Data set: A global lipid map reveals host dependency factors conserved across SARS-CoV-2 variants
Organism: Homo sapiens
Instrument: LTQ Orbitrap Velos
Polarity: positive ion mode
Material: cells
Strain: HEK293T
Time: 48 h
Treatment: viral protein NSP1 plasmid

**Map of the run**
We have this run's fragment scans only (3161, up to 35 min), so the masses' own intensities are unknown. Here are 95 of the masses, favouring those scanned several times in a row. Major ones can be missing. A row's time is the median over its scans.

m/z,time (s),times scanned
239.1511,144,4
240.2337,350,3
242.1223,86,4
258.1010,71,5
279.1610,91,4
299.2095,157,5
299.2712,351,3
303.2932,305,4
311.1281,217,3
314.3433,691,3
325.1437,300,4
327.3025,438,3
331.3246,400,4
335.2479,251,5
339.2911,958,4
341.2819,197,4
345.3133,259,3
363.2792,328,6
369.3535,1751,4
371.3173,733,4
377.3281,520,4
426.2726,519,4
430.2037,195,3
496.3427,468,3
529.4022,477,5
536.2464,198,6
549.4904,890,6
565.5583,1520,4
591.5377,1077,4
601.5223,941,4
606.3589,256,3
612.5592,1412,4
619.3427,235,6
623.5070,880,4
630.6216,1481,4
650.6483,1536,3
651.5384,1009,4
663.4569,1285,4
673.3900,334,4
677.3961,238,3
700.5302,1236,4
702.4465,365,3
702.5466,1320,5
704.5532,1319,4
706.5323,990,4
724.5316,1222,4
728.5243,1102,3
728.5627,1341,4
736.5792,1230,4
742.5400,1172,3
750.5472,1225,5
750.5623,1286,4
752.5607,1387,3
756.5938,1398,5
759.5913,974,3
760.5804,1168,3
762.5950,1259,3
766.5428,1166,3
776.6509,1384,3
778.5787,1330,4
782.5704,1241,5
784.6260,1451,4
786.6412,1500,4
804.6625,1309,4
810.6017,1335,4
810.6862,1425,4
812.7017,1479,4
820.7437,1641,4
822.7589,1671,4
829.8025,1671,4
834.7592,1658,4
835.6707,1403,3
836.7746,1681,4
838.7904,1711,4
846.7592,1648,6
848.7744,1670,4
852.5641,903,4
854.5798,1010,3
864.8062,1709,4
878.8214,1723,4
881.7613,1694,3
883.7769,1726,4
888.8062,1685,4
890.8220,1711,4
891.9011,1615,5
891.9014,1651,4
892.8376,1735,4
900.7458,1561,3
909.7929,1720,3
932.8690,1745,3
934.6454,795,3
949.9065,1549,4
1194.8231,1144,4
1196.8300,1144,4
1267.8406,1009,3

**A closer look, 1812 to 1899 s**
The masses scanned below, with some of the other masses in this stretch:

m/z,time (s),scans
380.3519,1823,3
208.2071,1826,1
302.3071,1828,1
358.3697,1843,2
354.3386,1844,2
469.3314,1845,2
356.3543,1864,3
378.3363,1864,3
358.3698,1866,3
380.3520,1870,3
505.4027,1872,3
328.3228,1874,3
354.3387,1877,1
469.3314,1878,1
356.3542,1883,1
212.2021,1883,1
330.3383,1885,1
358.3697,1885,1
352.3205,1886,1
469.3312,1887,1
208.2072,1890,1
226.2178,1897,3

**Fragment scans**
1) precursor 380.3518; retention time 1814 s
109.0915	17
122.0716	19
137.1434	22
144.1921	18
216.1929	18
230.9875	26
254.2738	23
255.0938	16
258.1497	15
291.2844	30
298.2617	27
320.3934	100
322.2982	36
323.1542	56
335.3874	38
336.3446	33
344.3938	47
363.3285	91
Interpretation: Ion formula C22H47NNaO2+; adduct and structure open. This ion alone may not settle the call.

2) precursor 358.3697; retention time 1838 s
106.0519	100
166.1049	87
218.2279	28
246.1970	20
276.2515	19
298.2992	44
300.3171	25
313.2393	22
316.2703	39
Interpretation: Ion formula probably C22H48NO2+.

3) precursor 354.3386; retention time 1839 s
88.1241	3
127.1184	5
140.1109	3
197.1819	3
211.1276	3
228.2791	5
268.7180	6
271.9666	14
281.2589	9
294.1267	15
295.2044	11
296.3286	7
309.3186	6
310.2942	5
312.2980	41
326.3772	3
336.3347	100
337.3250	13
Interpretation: Ion formula probably C22H44NO2+. A better scan would help confirm this. Much of the strong signal is not assigned to this ion.

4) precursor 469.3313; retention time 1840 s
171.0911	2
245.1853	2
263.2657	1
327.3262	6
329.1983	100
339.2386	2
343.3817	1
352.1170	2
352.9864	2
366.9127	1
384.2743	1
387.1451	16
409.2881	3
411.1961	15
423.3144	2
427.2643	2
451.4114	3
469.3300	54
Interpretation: Ion formula probably C28H46NaO4+. A better scan would help confirm this. Much of the strong signal is not assigned to this ion.

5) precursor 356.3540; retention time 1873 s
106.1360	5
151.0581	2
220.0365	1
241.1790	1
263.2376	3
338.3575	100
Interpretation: Ion formula C22H46NO2+; adduct and structure open. Much of the strong signal is not assigned to this ion.

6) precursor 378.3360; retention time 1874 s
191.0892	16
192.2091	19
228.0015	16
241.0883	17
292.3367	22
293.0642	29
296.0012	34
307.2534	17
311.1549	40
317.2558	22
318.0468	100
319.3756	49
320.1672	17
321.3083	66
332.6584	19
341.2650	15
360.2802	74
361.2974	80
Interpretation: Ion formula C22H45NNaO2+; adduct and structure open. This ion alone may not settle the call. Much of the strong signal is not assigned to this ion.

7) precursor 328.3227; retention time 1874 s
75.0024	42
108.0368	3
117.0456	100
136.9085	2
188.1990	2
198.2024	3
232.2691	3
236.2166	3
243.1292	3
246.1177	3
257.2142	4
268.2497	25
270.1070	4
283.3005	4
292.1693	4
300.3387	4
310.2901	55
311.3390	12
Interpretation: Ion formula probably C20H42NO2+. Much of the strong signal is not assigned to this ion.

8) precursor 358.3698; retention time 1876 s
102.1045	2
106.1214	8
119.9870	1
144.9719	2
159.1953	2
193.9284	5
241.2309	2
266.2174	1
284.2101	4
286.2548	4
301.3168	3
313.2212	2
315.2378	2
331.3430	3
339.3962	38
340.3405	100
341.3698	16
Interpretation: Ion formula probably C22H48NO2+.

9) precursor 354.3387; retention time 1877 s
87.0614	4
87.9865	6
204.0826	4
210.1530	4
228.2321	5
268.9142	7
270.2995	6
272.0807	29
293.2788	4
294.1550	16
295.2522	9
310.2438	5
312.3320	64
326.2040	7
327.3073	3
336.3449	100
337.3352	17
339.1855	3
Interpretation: Ion formula probably C22H44NO2+. A better scan would help confirm this. Much of the strong signal is not assigned to this ion.

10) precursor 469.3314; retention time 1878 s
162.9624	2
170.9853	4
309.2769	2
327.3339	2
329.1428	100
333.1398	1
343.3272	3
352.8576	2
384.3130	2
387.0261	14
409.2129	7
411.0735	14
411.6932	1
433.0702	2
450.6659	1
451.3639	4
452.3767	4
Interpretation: Ion formula probably C28H46NaO4+. A better scan would help confirm this. Much of the strong signal is not assigned to this ion.

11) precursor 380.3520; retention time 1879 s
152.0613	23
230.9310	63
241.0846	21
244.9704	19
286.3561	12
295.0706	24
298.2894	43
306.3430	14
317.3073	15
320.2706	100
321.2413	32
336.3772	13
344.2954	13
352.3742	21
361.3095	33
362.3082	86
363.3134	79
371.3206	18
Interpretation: Ion formula probably C22H47NNaO2+. This ion alone may not settle the call.

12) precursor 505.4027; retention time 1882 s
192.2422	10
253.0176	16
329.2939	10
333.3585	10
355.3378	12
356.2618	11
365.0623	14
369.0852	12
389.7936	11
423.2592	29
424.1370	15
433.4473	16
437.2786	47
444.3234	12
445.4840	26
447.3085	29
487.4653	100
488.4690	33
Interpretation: Ion formula probably C30H53N2O4+. A better scan would help confirm this. Much of the strong signal is not assigned to this ion.

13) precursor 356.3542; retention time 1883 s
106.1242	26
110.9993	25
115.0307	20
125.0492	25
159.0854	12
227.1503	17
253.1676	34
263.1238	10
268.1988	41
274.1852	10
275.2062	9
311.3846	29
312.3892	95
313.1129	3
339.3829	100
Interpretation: Ion formula probably C22H46NO2+.

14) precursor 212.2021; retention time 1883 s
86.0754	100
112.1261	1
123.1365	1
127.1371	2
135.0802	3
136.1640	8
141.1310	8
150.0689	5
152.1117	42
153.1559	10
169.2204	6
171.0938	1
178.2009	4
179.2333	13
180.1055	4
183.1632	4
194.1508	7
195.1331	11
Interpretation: Ion formula probably C13H26NO+. A better scan would help confirm this. Much of the strong signal is not assigned to this ion.

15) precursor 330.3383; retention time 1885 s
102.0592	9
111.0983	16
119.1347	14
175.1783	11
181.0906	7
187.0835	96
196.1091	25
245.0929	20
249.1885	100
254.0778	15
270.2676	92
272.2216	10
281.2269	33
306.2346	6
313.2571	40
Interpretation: Ion formula probably C20H44NO2+. Much of the strong signal is not assigned to this ion.

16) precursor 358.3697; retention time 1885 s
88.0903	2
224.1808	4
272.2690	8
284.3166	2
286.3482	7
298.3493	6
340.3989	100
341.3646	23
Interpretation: Ion formula probably C22H48NO2+.

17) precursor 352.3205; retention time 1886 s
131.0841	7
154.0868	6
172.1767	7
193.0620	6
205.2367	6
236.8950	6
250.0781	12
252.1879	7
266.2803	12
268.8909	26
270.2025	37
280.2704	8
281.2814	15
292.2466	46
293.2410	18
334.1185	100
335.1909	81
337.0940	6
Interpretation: Ion formula C20H43NNaO2+; adduct and structure open. This ion alone may not settle the call. Much of the strong signal is not assigned to this ion.

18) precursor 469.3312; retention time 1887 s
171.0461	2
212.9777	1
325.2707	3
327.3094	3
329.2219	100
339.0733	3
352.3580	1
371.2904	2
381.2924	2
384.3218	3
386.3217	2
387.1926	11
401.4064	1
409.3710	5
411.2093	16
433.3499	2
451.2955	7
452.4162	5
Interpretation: Ion formula probably C28H46NaO4+. A better scan would help confirm this. Much of the strong signal is not assigned to this ion.

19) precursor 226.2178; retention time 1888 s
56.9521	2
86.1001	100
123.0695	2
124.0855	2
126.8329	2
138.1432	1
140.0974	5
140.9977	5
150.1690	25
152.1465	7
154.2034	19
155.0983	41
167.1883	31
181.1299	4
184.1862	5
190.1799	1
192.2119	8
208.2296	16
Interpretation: Ion formula probably C14H28NO+. A better scan would help confirm this. Much of the strong signal is not assigned to this ion.

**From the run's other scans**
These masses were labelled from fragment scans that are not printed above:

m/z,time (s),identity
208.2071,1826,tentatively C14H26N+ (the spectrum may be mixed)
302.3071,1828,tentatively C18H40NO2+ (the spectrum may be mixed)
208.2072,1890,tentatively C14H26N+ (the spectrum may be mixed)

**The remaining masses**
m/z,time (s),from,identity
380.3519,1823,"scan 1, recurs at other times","probably C22H47NNaO2+ (perhaps background, or a peak's tail)"
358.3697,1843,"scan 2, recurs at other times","tentatively C22H48NO2+ (perhaps background, or a peak's tail)"
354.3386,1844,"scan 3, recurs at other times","tentatively C22H44NO2+ (the spectrum may be mixed) (perhaps background, or a peak's tail)"
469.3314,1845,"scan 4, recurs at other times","tentatively C28H46NaO4+ (the spectrum may be mixed) (perhaps background, or a peak's tail)"
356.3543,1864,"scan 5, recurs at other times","probably C22H46NO2+ (the spectrum may be mixed) (perhaps background, or a peak's tail)"
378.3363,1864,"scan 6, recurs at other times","probably C22H45NNaO2+ (the spectrum may be mixed) (perhaps background, or a peak's tail)"
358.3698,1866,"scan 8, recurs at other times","tentatively C22H48NO2+ (perhaps background, or a peak's tail)"
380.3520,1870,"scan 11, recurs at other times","tentatively C22H47NNaO2+ (perhaps background, or a peak's tail)"
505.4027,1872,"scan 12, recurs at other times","tentatively C30H53N2O4+ (the spectrum may be mixed) (perhaps background, or a peak's tail)"
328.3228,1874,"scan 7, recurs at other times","tentatively C20H42NO2+ (the spectrum may be mixed) (perhaps background, or a peak's tail)"
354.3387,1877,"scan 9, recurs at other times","tentatively C22H44NO2+ (the spectrum may be mixed) (perhaps background, or a peak's tail)"
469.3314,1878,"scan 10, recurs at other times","tentatively C28H46NaO4+ (the spectrum may be mixed) (perhaps background, or a peak's tail)"
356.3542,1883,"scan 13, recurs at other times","tentatively C22H46NO2+ (perhaps background, or a peak's tail)"
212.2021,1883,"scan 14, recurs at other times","tentatively C13H26NO+ (the spectrum may be mixed) (perhaps background, or a peak's tail)"
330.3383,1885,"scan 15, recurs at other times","tentatively C20H44NO2+ (the spectrum may be mixed) (perhaps background, or a peak's tail)"
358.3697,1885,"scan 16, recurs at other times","tentatively C22H48NO2+ (perhaps background, or a peak's tail)"
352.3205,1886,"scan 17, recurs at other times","probably C20H43NNaO2+ (the spectrum may be mixed) (perhaps background, or a peak's tail)"
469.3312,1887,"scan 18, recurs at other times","tentatively C28H46NaO4+ (the spectrum may be mixed) (perhaps background, or a peak's tail)"
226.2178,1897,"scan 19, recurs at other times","tentatively C14H28NO+ (the spectrum may be mixed) (perhaps background, or a peak's tail)"